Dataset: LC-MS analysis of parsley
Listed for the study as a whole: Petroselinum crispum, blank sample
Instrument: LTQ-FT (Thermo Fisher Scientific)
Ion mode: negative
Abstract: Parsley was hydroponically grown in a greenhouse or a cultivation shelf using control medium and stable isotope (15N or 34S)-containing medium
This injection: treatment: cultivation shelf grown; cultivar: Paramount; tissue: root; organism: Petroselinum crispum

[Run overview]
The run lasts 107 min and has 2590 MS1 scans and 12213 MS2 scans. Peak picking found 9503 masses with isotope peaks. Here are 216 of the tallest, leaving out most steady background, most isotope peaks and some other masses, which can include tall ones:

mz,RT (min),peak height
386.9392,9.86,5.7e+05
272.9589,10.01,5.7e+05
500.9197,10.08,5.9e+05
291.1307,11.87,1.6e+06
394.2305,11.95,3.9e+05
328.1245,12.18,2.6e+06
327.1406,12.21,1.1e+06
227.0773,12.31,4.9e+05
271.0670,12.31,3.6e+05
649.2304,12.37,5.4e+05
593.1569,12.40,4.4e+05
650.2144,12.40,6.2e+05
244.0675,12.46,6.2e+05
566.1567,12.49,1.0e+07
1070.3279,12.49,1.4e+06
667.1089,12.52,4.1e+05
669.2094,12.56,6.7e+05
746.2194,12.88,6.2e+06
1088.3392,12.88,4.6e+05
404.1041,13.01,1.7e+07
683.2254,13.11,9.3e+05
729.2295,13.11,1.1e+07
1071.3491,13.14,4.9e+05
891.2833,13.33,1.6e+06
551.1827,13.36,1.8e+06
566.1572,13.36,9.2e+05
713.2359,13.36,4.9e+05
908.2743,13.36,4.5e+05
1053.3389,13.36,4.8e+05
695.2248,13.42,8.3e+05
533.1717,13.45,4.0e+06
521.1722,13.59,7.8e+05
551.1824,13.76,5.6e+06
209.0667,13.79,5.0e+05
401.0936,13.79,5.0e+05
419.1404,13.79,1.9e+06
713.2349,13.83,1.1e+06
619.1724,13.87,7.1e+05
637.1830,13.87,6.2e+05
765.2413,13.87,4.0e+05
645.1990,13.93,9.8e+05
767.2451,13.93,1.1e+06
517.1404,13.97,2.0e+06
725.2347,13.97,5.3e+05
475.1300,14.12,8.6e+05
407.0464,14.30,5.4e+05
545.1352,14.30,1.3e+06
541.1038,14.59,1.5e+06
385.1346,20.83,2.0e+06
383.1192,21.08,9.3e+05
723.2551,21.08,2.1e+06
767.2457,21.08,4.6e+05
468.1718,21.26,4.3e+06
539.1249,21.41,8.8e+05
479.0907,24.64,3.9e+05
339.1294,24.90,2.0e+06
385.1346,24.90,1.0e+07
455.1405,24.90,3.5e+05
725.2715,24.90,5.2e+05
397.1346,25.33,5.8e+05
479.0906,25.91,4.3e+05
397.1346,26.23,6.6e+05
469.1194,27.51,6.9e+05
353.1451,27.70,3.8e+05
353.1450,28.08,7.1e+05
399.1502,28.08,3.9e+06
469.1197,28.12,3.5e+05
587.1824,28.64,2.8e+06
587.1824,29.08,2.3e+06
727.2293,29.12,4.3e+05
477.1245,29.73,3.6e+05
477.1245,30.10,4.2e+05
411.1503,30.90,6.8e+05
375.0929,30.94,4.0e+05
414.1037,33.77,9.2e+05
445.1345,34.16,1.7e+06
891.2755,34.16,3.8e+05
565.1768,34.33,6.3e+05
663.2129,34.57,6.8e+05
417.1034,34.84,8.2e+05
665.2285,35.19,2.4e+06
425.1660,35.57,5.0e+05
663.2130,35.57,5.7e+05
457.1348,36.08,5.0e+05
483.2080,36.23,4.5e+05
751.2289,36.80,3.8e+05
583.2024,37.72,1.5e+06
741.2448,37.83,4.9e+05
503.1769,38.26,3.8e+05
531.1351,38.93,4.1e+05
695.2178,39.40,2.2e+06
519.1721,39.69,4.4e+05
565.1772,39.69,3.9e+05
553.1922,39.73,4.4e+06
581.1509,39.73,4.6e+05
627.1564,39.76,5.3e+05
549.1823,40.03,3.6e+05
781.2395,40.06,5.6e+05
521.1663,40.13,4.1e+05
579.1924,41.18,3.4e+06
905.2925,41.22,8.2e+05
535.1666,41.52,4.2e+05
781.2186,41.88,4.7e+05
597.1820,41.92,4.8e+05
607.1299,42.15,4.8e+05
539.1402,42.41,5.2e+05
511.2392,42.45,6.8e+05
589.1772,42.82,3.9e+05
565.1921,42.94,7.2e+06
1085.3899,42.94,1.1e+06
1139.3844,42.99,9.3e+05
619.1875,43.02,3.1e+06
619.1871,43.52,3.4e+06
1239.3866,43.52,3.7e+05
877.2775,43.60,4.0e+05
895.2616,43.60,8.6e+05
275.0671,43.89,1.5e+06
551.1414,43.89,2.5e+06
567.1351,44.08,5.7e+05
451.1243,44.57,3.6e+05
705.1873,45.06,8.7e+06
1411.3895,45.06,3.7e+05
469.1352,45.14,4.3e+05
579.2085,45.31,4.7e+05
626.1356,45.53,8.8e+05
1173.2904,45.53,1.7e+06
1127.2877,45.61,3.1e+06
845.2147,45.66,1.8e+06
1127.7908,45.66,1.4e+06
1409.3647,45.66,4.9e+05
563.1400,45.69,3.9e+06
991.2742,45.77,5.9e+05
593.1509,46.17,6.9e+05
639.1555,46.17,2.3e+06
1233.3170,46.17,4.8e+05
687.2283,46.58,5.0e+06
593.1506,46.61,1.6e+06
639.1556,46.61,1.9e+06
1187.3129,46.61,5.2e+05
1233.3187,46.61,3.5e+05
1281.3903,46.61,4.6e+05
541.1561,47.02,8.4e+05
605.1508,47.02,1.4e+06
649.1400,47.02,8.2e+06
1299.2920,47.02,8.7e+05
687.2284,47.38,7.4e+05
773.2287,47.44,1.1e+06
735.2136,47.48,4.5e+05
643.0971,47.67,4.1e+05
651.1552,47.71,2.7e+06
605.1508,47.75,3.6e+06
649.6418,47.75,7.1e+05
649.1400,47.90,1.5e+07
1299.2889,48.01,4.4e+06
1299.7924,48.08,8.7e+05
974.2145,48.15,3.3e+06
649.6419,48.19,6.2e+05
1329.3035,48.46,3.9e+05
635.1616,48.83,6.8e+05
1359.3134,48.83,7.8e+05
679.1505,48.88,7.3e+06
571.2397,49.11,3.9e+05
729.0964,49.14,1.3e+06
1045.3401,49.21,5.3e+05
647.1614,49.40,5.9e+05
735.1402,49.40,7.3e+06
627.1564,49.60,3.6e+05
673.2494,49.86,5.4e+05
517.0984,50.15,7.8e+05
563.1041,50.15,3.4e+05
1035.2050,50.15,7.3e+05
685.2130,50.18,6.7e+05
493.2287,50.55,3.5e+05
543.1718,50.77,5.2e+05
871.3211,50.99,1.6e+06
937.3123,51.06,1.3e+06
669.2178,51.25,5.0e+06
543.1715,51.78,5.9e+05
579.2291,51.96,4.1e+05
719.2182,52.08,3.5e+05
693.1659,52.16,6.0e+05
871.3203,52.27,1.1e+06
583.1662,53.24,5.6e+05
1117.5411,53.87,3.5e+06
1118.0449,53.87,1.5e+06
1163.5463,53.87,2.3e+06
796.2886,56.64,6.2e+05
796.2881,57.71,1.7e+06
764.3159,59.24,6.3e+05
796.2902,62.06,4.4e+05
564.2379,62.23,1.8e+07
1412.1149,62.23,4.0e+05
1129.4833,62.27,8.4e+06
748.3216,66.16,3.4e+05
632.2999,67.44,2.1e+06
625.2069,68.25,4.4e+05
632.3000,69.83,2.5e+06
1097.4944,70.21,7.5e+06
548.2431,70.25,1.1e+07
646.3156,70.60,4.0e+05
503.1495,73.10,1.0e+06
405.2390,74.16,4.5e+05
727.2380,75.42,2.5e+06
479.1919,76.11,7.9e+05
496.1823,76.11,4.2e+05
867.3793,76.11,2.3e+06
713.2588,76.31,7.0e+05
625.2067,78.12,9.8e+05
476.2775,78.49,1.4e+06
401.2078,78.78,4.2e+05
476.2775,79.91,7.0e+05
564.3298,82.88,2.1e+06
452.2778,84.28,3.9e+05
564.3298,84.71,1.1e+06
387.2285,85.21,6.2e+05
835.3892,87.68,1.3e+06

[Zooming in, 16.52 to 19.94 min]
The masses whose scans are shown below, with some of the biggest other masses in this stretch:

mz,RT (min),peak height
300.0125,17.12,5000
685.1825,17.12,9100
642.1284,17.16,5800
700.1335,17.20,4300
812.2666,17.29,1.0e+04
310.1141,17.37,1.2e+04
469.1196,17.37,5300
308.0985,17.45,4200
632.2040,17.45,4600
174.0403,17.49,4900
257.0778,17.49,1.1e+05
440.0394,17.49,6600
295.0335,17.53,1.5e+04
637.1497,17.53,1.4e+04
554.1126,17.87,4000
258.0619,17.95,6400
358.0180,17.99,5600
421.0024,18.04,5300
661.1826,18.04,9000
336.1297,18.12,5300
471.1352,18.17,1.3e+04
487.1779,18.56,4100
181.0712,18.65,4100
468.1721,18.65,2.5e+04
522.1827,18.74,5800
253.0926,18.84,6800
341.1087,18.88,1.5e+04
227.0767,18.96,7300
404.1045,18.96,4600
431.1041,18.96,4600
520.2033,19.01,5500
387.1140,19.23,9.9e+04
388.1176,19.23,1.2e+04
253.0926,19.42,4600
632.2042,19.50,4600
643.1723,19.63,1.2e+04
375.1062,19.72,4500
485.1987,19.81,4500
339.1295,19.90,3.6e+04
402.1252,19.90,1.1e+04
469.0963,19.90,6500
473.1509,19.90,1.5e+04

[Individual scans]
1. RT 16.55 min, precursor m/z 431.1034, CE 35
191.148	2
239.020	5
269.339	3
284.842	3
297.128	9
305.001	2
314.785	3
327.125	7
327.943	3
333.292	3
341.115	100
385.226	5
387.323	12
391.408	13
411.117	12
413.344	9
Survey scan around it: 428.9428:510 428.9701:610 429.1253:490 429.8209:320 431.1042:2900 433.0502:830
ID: Tentative formulas, best first: C22H18F3N2O2S- 0.25.

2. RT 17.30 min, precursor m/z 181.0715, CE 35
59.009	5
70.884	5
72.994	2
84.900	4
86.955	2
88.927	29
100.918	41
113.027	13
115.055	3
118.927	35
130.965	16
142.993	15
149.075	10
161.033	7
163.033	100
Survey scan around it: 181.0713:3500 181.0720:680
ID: Tentative composition C6H13O6-. Some main peaks are unassigned, so the spectrum may be mixed.

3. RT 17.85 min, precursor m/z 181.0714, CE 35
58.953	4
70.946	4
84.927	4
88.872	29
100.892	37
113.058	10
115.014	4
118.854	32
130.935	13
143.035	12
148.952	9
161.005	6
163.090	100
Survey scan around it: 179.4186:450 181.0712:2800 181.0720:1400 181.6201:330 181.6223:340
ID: Tentative composition C6H13O6-. This scan alone may not settle the call. Some main peaks are unassigned, so the spectrum may be mixed.

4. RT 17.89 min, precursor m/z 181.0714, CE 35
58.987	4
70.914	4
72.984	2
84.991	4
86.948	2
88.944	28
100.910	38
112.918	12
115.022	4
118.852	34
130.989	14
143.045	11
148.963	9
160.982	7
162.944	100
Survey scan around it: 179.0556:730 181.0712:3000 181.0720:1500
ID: Tentative composition C6H13O6-. This scan alone may not settle the call. Some main peaks are unassigned, so the spectrum may be mixed.

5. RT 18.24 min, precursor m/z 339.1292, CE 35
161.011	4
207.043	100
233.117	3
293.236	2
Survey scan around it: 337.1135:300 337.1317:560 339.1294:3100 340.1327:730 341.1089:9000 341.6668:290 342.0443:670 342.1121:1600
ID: Tentative composition C13H23O10-. This ion alone may not settle the call. Some main peaks are unassigned, so the spectrum may be mixed.

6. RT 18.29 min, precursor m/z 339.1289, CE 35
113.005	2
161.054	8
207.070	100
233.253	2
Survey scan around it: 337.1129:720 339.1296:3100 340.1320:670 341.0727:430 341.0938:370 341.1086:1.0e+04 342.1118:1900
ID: Tentative composition C13H23O10-. This ion alone may not settle the call. Some main peaks are unassigned, so the spectrum may be mixed.

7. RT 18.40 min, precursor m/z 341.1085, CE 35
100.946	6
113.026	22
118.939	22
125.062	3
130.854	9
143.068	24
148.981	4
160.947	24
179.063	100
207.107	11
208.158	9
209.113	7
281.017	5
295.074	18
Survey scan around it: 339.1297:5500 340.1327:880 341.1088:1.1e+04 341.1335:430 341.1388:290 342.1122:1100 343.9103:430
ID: Tentative composition C12H21O11-. This ion alone may not settle the call. Some main peaks are unassigned, so the spectrum may be mixed.

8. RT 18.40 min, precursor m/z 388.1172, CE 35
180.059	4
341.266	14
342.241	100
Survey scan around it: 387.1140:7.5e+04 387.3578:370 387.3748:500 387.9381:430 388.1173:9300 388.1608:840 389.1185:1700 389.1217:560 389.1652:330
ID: Tentative composition C13H23O13-. The selected precursor is its M+1 isotope peak.

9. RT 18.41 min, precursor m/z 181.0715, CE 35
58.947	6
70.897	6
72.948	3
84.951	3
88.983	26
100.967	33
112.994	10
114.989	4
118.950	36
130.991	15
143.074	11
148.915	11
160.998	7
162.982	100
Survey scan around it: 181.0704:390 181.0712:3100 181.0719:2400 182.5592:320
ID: Tentative composition C6H13O6-. This scan alone may not settle the call. Some main peaks are unassigned, so the spectrum may be mixed.

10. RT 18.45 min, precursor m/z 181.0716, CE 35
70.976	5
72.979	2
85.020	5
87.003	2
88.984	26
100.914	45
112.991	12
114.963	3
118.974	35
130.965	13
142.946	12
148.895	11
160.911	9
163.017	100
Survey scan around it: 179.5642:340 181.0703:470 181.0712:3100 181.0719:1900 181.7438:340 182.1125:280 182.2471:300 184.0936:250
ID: Tentative composition C6H13O6-. Some main peaks are unassigned, so the spectrum may be mixed.

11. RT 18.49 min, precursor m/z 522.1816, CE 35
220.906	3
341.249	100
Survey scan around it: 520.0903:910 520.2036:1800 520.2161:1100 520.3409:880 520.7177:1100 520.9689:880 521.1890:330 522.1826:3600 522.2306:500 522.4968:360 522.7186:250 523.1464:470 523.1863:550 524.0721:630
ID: Tentative formulas, best first: C25H34NO7P2- 0.55. The first would be C25H35NO7P2 as [M-H]-.

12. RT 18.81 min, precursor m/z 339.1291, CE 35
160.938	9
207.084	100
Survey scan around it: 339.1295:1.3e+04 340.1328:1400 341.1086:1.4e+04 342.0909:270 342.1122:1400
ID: The ion is C13H23O10-. This scan alone may not settle the call. Some main peaks are unassigned, so the spectrum may be mixed.

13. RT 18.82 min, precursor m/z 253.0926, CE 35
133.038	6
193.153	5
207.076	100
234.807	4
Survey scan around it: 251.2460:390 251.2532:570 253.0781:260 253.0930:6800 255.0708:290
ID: Tentative composition C9H17O8-. This scan alone may not settle the call. Some main peaks are unassigned, so the spectrum may be mixed.

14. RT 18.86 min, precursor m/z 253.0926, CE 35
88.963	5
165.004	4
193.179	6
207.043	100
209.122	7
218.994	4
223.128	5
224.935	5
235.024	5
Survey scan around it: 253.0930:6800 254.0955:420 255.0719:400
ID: Tentative composition C9H17O8-. Some main peaks are unassigned, so the spectrum may be mixed.

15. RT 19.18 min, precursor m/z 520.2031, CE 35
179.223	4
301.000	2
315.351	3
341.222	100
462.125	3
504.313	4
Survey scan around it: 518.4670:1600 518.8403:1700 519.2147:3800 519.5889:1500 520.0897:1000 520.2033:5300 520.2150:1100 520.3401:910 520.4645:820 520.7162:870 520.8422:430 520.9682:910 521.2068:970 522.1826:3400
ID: Tentative formulas, best first: C22H34NO13- 0.78. The spectrum may be mixed.

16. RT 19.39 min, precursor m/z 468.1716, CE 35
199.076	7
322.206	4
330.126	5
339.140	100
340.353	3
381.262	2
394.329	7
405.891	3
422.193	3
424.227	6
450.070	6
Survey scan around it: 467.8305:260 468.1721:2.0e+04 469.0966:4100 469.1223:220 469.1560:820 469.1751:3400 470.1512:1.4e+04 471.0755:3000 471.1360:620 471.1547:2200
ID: Not annotated.

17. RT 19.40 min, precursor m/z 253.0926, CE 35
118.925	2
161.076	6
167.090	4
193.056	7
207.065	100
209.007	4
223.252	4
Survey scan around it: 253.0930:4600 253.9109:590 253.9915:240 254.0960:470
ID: The ion is C9H17O8-. This scan alone may not settle the call. Some main peaks are unassigned, so the spectrum may be mixed.

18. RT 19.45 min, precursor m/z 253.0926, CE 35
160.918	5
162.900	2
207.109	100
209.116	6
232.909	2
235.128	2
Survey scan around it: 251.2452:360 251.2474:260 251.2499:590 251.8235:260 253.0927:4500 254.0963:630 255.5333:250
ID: The ion is C9H17O8-. This scan alone may not settle the call. Some main peaks are unassigned, so the spectrum may be mixed.

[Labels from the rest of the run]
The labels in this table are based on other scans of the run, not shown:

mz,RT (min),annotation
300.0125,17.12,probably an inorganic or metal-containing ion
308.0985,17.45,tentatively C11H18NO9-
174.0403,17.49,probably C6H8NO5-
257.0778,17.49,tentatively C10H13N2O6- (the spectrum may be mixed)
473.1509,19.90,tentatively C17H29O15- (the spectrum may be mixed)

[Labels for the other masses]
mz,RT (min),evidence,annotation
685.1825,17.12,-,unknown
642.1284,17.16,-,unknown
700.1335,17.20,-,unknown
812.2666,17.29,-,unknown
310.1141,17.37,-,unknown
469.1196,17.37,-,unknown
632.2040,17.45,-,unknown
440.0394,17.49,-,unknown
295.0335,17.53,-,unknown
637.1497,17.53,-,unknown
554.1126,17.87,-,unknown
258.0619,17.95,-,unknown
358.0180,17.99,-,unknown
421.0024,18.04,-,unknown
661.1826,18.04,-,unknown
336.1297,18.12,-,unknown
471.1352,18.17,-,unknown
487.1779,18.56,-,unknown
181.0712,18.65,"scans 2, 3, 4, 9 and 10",tentatively C6H13O6- (the spectrum may be mixed)
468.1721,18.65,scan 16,unknown
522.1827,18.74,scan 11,unknown
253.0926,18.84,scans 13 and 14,tentatively C9H17O8- (the spectrum may be mixed)
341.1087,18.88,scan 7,tentatively C12H21O11- (the spectrum may be mixed)
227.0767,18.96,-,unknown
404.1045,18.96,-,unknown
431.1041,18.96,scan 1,unknown
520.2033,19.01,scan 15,unknown
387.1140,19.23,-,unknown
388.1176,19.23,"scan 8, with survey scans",probably an isotope peak of 387.1140
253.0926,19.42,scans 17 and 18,probably C9H17O8- (the spectrum may be mixed)
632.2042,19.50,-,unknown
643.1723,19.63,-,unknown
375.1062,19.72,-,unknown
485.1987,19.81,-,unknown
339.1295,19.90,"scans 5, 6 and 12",tentatively C13H23O10- (the spectrum may be mixed)
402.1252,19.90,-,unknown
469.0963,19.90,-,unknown